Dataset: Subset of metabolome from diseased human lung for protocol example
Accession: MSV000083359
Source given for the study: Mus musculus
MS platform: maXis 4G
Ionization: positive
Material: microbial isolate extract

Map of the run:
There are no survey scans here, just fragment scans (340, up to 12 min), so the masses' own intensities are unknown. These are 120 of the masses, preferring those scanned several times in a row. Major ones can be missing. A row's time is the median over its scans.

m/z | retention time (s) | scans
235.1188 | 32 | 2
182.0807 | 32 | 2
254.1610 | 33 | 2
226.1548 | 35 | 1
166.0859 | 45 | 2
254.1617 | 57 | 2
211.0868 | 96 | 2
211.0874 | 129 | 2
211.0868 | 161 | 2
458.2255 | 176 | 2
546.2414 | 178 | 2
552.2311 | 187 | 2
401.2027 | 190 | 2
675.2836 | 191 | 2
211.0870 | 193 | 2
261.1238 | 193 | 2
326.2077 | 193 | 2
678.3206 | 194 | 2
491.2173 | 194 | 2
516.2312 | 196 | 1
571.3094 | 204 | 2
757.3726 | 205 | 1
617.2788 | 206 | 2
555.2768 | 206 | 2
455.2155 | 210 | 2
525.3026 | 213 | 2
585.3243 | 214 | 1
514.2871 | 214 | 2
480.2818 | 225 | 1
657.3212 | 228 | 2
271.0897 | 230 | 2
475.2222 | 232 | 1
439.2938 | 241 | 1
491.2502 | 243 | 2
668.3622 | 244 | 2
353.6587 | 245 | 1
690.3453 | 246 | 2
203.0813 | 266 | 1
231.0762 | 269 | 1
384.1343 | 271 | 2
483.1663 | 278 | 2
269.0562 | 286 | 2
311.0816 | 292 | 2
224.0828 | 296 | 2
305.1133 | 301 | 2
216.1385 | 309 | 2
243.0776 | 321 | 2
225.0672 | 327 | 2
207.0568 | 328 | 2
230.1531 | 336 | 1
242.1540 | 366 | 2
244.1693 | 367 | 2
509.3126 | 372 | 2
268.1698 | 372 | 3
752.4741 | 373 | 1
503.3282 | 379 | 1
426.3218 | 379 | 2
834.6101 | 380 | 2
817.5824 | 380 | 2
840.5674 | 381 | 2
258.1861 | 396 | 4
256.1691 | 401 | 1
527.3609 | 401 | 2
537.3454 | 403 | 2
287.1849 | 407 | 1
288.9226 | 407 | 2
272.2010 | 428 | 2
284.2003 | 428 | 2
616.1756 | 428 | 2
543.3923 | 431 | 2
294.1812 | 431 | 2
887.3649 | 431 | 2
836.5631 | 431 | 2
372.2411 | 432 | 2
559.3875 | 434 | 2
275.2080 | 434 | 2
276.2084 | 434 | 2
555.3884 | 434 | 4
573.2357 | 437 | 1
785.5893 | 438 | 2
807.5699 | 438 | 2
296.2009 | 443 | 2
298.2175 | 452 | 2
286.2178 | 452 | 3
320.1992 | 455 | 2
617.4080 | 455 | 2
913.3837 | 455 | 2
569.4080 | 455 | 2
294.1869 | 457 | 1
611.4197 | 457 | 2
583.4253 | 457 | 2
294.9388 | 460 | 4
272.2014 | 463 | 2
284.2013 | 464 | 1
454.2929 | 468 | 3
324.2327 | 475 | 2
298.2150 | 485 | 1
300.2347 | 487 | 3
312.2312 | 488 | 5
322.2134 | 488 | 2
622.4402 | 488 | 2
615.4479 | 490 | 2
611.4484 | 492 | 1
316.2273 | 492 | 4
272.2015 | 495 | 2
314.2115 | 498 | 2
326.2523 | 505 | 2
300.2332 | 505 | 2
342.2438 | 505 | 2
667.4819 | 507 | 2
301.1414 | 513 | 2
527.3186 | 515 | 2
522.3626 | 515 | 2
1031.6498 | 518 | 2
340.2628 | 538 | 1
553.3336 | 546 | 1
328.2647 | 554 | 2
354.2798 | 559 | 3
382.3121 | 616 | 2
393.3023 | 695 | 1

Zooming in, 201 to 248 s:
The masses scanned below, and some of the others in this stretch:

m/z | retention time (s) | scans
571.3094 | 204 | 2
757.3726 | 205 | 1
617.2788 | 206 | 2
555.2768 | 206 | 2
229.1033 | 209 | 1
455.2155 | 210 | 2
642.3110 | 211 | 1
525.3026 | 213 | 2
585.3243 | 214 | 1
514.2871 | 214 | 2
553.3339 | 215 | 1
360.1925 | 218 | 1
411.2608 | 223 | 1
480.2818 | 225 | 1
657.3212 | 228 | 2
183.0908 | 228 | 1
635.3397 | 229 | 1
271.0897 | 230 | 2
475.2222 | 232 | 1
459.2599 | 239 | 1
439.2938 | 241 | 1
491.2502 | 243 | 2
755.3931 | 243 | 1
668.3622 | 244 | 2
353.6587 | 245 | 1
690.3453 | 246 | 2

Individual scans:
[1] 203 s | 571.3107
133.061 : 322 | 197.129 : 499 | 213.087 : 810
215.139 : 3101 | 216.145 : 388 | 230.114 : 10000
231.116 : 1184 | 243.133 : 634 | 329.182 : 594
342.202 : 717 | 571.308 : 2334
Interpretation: C25H43N6O9+; most likely C25H42N6O9 as [M+H]+. No structure assigned. Confidence 0.99. Likely class: Polypeptides.
Assigned peaks: 197.129: C10H17N2O2+; 215.139: C10H19N2O3+; 230.114: C9H16N3O4+; 571.308: C25H43N6O9+ (precursor)
Structure candidates for C25H42N6O9 [M+H]+, most likely first: CCC(C)C(NC(=O)C(N)CCC(=O)O)C(=O)NC(C(=O)N1CCCC1C(=O)NC(CC(N)=O)C(=O)O)C(C)C: 0.49; not listed: 0.51

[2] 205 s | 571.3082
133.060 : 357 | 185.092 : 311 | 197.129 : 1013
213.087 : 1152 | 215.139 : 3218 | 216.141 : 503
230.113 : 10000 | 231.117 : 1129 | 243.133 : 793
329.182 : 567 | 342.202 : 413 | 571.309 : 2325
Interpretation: C25H43N6O9+; most likely C25H42N6O9 as [M+H]+. No structure assigned. Confidence 0.98. Likely class: Polypeptides.
Assigned peaks: 197.129: C10H17N2O2+; 215.139: C10H19N2O3+; 230.113: C9H16N3O4+; 571.309: C25H43N6O9+ (precursor)
Structure candidates for C25H42N6O9 [M+H]+, most likely first: CCC(C)C(NC(=O)C(N)CCC(=O)O)C(=O)NC(C(=O)N1CCCC1C(=O)NC(CC(N)=O)C(=O)O)C(C)C: 0.49; not listed: 0.51

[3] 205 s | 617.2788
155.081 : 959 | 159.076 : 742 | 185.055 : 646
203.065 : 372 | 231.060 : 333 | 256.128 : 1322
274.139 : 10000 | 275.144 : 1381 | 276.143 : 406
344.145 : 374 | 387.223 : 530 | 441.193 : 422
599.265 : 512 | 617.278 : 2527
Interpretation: C25H41N6O12+; most likely C25H40N6O12 as [M+H]+. No structure assigned. Confidence 0.92.
Assigned peaks: 155.081: C7H11N2O2+; 159.076: C6H11N2O3+; 256.128: C11H18N3O4+; 274.139: C11H20N3O5+; 599.265: C25H39N6O11+ (H2O lost); 617.278: C25H41N6O12+ (precursor)

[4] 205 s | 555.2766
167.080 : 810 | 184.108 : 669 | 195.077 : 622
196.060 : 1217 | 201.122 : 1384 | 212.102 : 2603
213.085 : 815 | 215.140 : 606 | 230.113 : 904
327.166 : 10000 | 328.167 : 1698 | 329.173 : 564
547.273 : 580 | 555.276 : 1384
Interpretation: C24H39N6O9+; most likely C24H38N6O9 as [M+H]+. No structure assigned. Confidence 0.95. Likely class: Polypeptides.
Assigned peaks: 184.108: C8H14N3O2+; 195.077: C9H11N2O3+; 201.122: C9H17N2O3+; 212.102: C9H14N3O3+; 215.140: C10H19N2O3+; 230.113: C9H16N3O4+; 555.276: C24H39N6O9+ (precursor)
Structure candidates for C24H38N6O9 [M+H]+, most likely first: CCC(C)C(NC(=O)C(N)CC(=O)O)C(=O)N1CCCC1C(=O)NC(CC(N)=O)C(=O)N1CCCC1C(=O)O (in silico): 0.07; CC(C)CC(NC(=O)C(N)CC(=O)O)C(=O)N1CCCC1C(=O)NC(CC(N)=O)C(=O)N1CCCC1C(=O)O (in silico): 0.03; not listed: 0.90

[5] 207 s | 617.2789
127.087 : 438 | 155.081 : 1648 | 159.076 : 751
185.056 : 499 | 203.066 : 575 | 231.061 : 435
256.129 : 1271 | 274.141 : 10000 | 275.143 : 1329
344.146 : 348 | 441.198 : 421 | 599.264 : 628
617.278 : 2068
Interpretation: C25H41N6O12+; most likely C25H40N6O12 as [M+H]+. No structure assigned. Confidence 0.93. Likely class: Polypeptides.
Assigned peaks: 127.087: C6H11N2O+; 155.081: C7H11N2O2+; 159.076: C6H11N2O3+; 256.129: C11H18N3O4+; 599.264: C25H39N6O11+ (H2O lost); 617.278: C25H41N6O12+ (precursor)

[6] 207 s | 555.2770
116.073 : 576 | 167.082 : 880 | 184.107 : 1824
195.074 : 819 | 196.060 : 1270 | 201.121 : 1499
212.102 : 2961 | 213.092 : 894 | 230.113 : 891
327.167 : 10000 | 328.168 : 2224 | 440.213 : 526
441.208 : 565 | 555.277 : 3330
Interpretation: C24H39N6O9+; most likely C24H38N6O9 as [M+H]+. No structure assigned. Confidence 0.95.
Assigned peaks: 167.082: C8H11N2O2+; 184.107: C8H14N3O2+; 212.102: C9H14N3O3+; 230.113: C9H16N3O4+; 440.213: C19H30N5O7+; 555.277: C24H39N6O9+ (precursor)
Structure candidates for C24H38N6O9 [M+H]+, most likely first: CCC(C)C(NC(=O)C(N)CC(=O)O)C(=O)N1CCCC1C(=O)NC(CC(N)=O)C(=O)N1CCCC1C(=O)O (in silico): 0.07; CC(C)CC(NC(=O)C(N)CC(=O)O)C(=O)N1CCCC1C(=O)NC(CC(N)=O)C(=O)N1CCCC1C(=O)O (in silico): 0.03; not listed: 0.90

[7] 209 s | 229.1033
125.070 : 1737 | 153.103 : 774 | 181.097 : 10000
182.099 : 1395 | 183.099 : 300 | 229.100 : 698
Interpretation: Tentatively cyclo(methionylpropyl), CSCCC1NC(=O)C2CCCN2C1=O or a related isomer (C10H16N2O2S, [M+H]+). Confidence 0.60.
Assigned peaks: 125.070: C6H9N2O+; 153.103: C8H13N2O+ (C2H4OS lost); 181.097: C9H13N2O2+ (CH4S lost); 229.100: C10H17N2O2S+ (precursor)

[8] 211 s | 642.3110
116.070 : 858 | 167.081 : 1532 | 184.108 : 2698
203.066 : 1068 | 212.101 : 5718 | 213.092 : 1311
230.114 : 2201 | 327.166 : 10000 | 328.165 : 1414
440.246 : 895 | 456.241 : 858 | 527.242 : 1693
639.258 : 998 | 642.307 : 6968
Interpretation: C27H44N7O11+; most likely C27H43N7O11 as [M+H]+. No structure assigned. Confidence 0.94. Likely class: Polypeptides.
Assigned peaks: 116.070: C5H10NO2+; 167.081: C8H11N2O2+; 184.108: C8H14N3O2+; 212.101: C9H14N3O3+; 328.165: C18H22N3O3+; 642.307: C27H44N7O11+ (precursor)

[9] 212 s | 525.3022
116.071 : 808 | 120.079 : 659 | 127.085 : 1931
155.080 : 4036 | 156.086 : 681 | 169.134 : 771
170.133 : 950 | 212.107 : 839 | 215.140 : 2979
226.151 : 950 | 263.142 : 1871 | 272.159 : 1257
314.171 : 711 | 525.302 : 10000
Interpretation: C24H41N6O7+; most likely C24H40N6O7 as [M+H]+. No structure assigned. Confidence 0.90. Likely class: Polypeptides.
Assigned peaks: 116.071: C5H10NO2+; 120.079: C8H10N+; 155.080: C7H11N2O2+; 169.134: C9H17N2O+; 212.107: C14H14NO+; 215.140: C10H19N2O3+; 226.151: C6H20N5O4+; 263.142: C19H19O+; 314.171: C14H24N3O5+; 525.302: C24H41N6O7+ (precursor)
Structure candidates for C24H40N6O7 [M+H]+, most likely first: CC(C)C(NC(=O)C1CCCN1C(=O)CNC(=O)C(NC(=O)C1CCCN1C(=O)CN)C(C)C)C(=O)O (in silico): 0.21; not listed: 0.79

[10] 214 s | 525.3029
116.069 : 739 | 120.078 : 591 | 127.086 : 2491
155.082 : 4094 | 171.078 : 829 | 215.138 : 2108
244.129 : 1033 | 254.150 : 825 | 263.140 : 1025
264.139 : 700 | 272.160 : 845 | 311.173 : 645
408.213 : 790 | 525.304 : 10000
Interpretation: C24H41N6O7+; most likely C24H40N6O7 as [M+H]+. No structure assigned. Confidence 0.91. Likely class: Polypeptides.
Assigned peaks: 116.069: C5H10NO2+; 127.086: C6H11N2O+; 155.082: C7H11N2O2+; 171.078: C7H11N2O3+; 215.138: C10H19N2O3+; 244.129: C10H18N3O4+; 254.150: C12H20N3O3+; 264.139: C18H18NO+; 272.160: C12H22N3O4+; 311.173: C14H23N4O4+; 408.213: C20H30N3O6+; 525.304: C24H41N6O7+ (precursor)
Structure candidates for C24H40N6O7 [M+H]+, most likely first: CC(C)C(NC(=O)C1CCCN1C(=O)CNC(=O)C(NC(=O)C1CCCN1C(=O)CN)C(C)C)C(=O)O (in silico): 0.21; not listed: 0.79

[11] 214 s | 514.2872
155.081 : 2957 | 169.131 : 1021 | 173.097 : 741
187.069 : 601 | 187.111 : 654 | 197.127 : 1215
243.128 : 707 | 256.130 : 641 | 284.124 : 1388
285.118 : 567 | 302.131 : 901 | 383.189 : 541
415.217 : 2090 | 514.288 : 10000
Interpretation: C23H40N5O8+; most likely C23H39N5O8 as [M+H]+. No structure assigned. Confidence 0.91.
Assigned peaks: 155.081: C7H11N2O2+; 173.097: C12H13O+; 187.111: C13H15O+; 197.127: C10H17N2O2+; 243.128: C6H19N4O6+; 256.130: C11H18N3O4+; 284.124: C12H18N3O5+; 285.118: C11H17N4O5+; 383.189: C17H27N4O6+; 415.217: C18H31N4O7+ (C5H9NO lost); 514.288: C23H40N5O8+ (precursor)

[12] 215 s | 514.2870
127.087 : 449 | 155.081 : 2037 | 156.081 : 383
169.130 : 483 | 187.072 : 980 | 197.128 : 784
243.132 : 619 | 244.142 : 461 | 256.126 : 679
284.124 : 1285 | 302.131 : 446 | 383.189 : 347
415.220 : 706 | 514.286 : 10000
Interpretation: C23H40N5O8+; most likely C23H39N5O8 as [M+H]+. No structure assigned. Confidence 0.92.
Assigned peaks: 127.087: C6H11N2O+; 155.081: C7H11N2O2+; 156.081: C11H10N+; 187.072: C7H11N2O4+; 197.128: C10H17N2O2+; 284.124: C12H18N3O5+; 383.189: C17H27N4O6+; 514.286: C23H40N5O8+ (precursor)

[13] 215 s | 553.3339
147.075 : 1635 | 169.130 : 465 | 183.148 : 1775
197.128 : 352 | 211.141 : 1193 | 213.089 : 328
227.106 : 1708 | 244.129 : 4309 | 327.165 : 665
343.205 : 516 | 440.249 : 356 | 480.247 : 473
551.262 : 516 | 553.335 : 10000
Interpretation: Tentatively CC(C)CC(N)C(=O)N1CCCC1C(=O)NC(C(=O)N1CCCC1C(=O)NC(CCC(N)=O)C(=O)O)C(C)C or a related isomer (C26H44N6O7, [M+H]+). Confidence 0.52.
Assigned peaks: 147.075: C5H11N2O3+; 183.148: C10H19N2O+; 197.128: C10H17N2O2+; 211.141: C6H19N4O4+; 244.129: C10H18N3O4+; 480.247: C22H34N5O7+ (C4H11N lost); 553.335: C26H45N6O7+ (precursor)

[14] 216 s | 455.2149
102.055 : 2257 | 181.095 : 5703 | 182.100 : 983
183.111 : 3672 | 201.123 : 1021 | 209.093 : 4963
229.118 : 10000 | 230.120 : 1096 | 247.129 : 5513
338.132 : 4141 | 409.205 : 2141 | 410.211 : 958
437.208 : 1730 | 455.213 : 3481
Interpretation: The ion is C20H31N4O8+. Confidence 0.94.
Assigned peaks: 102.055: C4H8NO2+; 181.095: C9H13N2O2+; 183.111: C9H15N2O2+; 201.123: C9H17N2O3+; 209.093: C10H13N2O3+; 229.118: C10H17N2O4+; 247.129: C10H19N2O5+; 338.132: C15H20N3O6+; 409.205: C19H29N4O6+ (CH2O2 lost); 455.213: C20H31N4O8+ (precursor)

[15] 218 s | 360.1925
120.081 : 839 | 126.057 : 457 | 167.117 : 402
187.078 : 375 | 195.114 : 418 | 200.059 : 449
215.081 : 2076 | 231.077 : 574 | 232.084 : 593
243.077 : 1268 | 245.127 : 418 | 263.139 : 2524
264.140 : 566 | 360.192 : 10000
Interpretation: Best ion formula, uncertain: C16H30N3O4S+. This spectrum alone may not be enough to confirm it. Confidence 0.59.
Assigned peaks: 120.081: C8H10N+; 167.117: C9H15N2O+; 187.078: C9H15O2S+; 231.077: C9H15N2O3S+; 243.077: C10H15N2O3S+; 245.127: C14H17N2O2+; 360.192: C16H30N3O4S+ (precursor)

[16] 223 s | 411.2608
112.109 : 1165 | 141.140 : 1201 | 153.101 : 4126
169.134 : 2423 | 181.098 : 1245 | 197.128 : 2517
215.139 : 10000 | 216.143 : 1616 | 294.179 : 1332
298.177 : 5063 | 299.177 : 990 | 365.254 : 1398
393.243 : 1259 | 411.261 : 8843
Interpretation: C20H35N4O5+; most likely C20H34N4O5 as [M+H]+. No structure assigned. Confidence 0.91.
Assigned peaks: 153.101: C8H13N2O+; 169.134: C9H17N2O+; 181.098: C9H13N2O2+; 197.128: C10H17N2O2+; 215.139: C10H19N2O3+; 294.179: C15H24N3O3+; 299.177: C18H23N2O2+; 365.254: C19H33N4O3+ (CH2O2 lost); 411.261: C20H35N4O5+ (precursor)

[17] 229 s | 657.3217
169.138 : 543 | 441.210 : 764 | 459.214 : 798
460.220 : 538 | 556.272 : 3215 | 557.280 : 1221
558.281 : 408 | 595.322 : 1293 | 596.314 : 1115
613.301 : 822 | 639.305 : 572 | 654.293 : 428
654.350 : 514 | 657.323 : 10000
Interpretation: Best ion formula, uncertain: C30H46N6NaO9+. Another ion of the same compound would help confirm this. Confidence 0.73.
Assigned peaks: 595.322: C29H44N6NaO6+ (CH2O3 lost); 639.305: C30H44N6NaO8+ (H2O lost); 657.323: C30H46N6NaO9+ (precursor)

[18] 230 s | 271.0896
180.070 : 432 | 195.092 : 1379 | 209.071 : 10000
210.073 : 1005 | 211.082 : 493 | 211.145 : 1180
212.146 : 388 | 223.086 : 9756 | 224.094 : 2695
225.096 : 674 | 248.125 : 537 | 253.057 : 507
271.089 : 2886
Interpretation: Best ion formula, uncertain: C15H15N2OS+. Confidence 0.51.
Assigned peaks: 195.092: C13H11N2+ (C2H4OS lost); 209.071: C13H9N2O+ (C2H6S lost); 223.086: C14H11N2O+ (CH4S lost); 271.089: C15H15N2OS+ (precursor)

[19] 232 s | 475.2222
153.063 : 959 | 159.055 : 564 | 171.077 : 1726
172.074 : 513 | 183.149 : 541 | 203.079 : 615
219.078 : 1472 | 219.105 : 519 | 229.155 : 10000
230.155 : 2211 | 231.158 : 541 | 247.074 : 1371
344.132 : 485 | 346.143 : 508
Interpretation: C20H35N4O7S+; most likely C20H34N4O7S as [M+H]+. No structure assigned. Confidence 0.97.
Assigned peaks: 159.055: C9H7N2O+; 171.077: C7H11N2O3+; 183.149: C10H19N2O+; 219.105: C10H19O3S+; 229.155: C11H21N2O3+; 344.132: C19H22NO3S+
Structure candidates for C20H34N4O7S [M+H]+, most likely first: CCC(C)C(NC(=O)C1CCCN1C(=O)C(CCSC)NC(=O)C(N)CC(=O)O)C(=O)O (in silico): 0.12; CSCCC(NC(=O)C(N)CC(=O)O)C(=O)N1CCCC1C(=O)NC(CC(C)C)C(=O)O (in silico): 0.04; not listed: 0.84

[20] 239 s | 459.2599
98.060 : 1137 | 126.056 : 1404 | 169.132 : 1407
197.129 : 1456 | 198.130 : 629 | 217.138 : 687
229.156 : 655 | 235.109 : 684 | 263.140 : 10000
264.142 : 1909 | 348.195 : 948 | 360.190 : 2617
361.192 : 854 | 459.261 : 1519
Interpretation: C24H35N4O5+; most likely C24H34N4O5 as [M+H]+. No structure assigned. Confidence 0.97. Likely class: Polypeptides.
Assigned peaks: 98.060: C5H8NO+; 126.056: C6H8NO2+; 169.132: C9H17N2O+; 197.129: C10H17N2O2+; 360.190: C19H26N3O4+ (C5H9NO lost); 459.261: C24H35N4O5+ (precursor)
Structure candidates for C24H34N4O5 [M+H]+, most likely first: CC(C)C(N)C(=O)N1CCCC1C(=O)N1CCCC1C(=O)NC(Cc1ccccc1)C(=O)O (in silico): 0.23; not listed: 0.77

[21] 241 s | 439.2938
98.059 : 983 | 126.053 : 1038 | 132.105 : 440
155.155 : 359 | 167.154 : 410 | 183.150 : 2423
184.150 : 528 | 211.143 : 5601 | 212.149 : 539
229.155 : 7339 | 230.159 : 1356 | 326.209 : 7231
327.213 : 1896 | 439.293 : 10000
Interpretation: C22H39N4O5+; most likely C22H38N4O5 as [M+H]+. No structure assigned. Confidence 0.99. Likely class: Polypeptides.
Assigned peaks: 98.059: C5H8NO+; 155.155: C9H19N2+; 167.154: C10H19N2+; 183.150: C10H19N2O+; 211.143: C11H19N2O2+; 229.155: C11H21N2O3+; 439.293: C22H39N4O5+ (precursor)
Structure candidates for C22H38N4O5 [M+H]+, most likely first: CC(C)CC(N)C(=O)N1CCCC1C(=O)N1CCCC1C(=O)NC(CC(C)C)C(=O)O: 0.09; CCC(C)C(N)C(=O)N1CCCC1C(=O)N1CCCC1C(=O)NC(CC(C)C)C(=O)O (in silico): 0.07; CCC(C)C(NC(=O)C1CCCN1C(=O)C1CCCN1C(=O)C(N)CC(C)C)C(=O)O (in silico): 0.04; CCC(C)C(N)C(=O)N1CCCC1C(=O)N1CCCC1C(=O)NC(C(=O)O)C(C)CC (in silico): 0.04; not listed: 0.76

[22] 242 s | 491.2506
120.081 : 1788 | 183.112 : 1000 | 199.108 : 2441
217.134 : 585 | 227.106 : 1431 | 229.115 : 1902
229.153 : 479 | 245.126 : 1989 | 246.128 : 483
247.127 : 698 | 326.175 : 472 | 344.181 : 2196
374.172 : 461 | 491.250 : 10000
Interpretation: C24H35N4O7+; most likely C24H34N4O7 as [M+H]+. No structure assigned. Confidence 0.97. Likely class: Polypeptides.
Assigned peaks: 120.081: C8H10N+; 183.112: C9H15N2O2+; 199.108: C9H15N2O3+; 217.134: C13H17N2O+; 227.106: C15H15O2+; 229.153: C11H21N2O3+; 247.127: C10H19N2O5+; 326.175: C20H24NO3+; 374.172: C19H24N3O5+
Structure candidates for C24H34N4O7 [M+H]+, most likely first: CC(C)C(NC(=O)C(CCC(=O)O)NC(=O)C1CCCN1C(=O)C(N)Cc1ccccc1)C(=O)O (in silico): 0.23; not listed: 0.77

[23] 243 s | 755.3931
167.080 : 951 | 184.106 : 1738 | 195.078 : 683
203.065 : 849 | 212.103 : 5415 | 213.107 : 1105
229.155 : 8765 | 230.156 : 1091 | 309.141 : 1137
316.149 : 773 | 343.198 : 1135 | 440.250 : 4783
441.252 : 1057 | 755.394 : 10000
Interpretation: C33H55N8O12+; most likely C33H54N8O12 as [M+H]+. No structure assigned. Confidence 0.94.
Assigned peaks: 184.106: C8H14N3O2+; 212.103: C9H14N3O3+; 229.155: C11H21N2O3+; 755.394: C33H55N8O12+ (precursor)

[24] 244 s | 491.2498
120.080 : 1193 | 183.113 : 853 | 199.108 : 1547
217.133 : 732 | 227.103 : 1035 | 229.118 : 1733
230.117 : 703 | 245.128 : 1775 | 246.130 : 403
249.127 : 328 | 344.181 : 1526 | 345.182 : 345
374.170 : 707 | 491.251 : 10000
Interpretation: C24H35N4O7+; most likely C24H34N4O7 as [M+H]+. No structure assigned. Confidence 0.95. Likely class: Polypeptides.
Assigned peaks: 120.080: C8H10N+; 183.113: C9H15N2O2+; 199.108: C9H15N2O3+; 217.133: C13H17N2O+; 227.103: C10H15N2O4+; 229.118: C10H17N2O4+; 230.117: C14H16NO2+; 245.128: C14H17N2O2+; 249.127: C18H17O+; 344.181: C15H26N3O6+; 374.170: C19H24N3O5+; 491.251: C24H35N4O7+ (precursor)
Structure candidates for C24H34N4O7 [M+H]+, most likely first: CC(C)C(NC(=O)C(CCC(=O)O)NC(=O)C1CCCN1C(=O)C(N)Cc1ccccc1)C(=O)O (in silico): 0.23; not listed: 0.77

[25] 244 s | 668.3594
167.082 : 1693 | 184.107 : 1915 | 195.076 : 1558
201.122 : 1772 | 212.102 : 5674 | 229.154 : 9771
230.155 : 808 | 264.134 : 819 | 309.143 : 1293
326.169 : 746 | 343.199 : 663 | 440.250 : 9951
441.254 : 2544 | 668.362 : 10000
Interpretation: C30H50N7O10+; most likely C30H49N7O10 as [M+H]+. No structure assigned. Confidence 0.99. Likely class: Peptidomimetics.
Assigned peaks: 167.082: C8H11N2O2+; 184.107: C8H14N3O2+; 195.076: C9H11N2O3+; 201.122: C9H17N2O3+; 212.102: C9H14N3O3+; 229.154: C11H21N2O3+; 264.134: C13H18N3O3+; 668.362: C30H50N7O10+ (precursor)

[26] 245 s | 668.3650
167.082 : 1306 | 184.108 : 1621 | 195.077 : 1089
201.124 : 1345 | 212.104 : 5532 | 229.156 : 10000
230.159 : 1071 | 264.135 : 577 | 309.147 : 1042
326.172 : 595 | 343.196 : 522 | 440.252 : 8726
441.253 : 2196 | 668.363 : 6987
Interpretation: C30H50N7O10+; most likely C30H49N7O10 as [M+H]+. No structure assigned. Confidence 1.00.
Assigned peaks: 167.082: C8H11N2O2+; 184.108: C8H14N3O2+; 195.077: C9H11N2O3+; 201.124: C9H17N2O3+; 668.363: C30H50N7O10+ (precursor)

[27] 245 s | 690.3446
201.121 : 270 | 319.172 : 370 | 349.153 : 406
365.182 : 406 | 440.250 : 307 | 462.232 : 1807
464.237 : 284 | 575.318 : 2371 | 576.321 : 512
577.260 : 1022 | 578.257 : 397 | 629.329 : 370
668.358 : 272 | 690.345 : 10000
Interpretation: Appears at about the same time as scan 25, and the two masses fit one molecule, C30H49N7O10, as [M+H]+ there and [M+Na]+ here. That would make the ion C30H49N7NaO10+.
Assigned peaks: 629.329: C29H46N6NaO8+ (CH3NO2 lost); 690.345: C30H49N7NaO10+ (precursor)

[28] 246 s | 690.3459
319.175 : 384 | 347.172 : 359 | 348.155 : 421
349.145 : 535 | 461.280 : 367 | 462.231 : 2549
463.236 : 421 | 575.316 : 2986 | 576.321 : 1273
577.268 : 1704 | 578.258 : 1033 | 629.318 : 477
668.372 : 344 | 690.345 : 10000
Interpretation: Comes out with scan 25, and together they fit one molecule, C30H49N7O10, as [M+H]+ there and [M+Na]+ here. That would make the ion C30H49N7NaO10+.

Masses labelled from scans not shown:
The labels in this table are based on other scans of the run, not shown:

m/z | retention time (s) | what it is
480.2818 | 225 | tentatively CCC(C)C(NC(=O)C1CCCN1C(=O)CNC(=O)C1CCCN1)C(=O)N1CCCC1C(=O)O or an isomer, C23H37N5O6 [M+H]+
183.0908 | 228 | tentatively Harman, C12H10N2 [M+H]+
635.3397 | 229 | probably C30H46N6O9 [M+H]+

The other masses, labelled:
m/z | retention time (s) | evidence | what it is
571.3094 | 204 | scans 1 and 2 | probably C25H42N6O9 [M+H]+
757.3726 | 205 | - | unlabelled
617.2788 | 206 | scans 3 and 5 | probably C25H40N6O12 [M+H]+
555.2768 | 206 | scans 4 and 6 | probably C24H38N6O9 [M+H]+
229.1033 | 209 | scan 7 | tentatively cyclo(methionylpropyl) or an isomer, C10H16N2O2S [M+H]+
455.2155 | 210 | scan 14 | C20H31N4O8+
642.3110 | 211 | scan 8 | probably C27H43N7O11 [M+H]+
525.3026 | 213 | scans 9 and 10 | probably C24H40N6O7 [M+H]+
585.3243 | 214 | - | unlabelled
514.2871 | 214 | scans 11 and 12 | probably C23H39N5O8 [M+H]+
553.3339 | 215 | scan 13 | tentatively CC(C)CC(N)C(=O)N1CCCC1C(=O)NC(C(=O)N1CCCC1C(=O)NC(CCC(N)=O)C(=O)O)C(C)C or an isomer, C26H44N6O7 [M+H]+
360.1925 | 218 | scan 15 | tentatively C16H30N3O4S+
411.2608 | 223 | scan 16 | probably C20H34N4O5 [M+H]+
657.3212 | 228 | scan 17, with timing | probably [M+Na]+ of the molecule that gives 635.3397 (C30H46N6O9)
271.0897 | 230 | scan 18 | tentatively C15H15N2OS+
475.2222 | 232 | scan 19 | probably C20H34N4O7S [M+H]+
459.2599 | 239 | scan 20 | probably C24H34N4O5 [M+H]+
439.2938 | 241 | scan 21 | probably C22H38N4O5 [M+H]+
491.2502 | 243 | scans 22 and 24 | probably C24H34N4O7 [M+H]+
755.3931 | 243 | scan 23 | probably C33H54N8O12 [M+H]+
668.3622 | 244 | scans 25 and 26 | probably C30H49N7O10 [M+H]+
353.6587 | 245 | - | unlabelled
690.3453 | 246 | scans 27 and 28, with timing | probably [M+Na]+ of the molecule that gives 668.3622 (C30H49N7O10)

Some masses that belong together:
- At 229 s, 2 masses probably come from one molecule, C30H46N6O9: 635.3397 [M+H]+ and 657.3212 [M+Na]+.
- At 244 s, 2 masses probably come from one molecule, C30H49N7O10: 668.3622 [M+H]+ and 690.3453 [M+Na]+.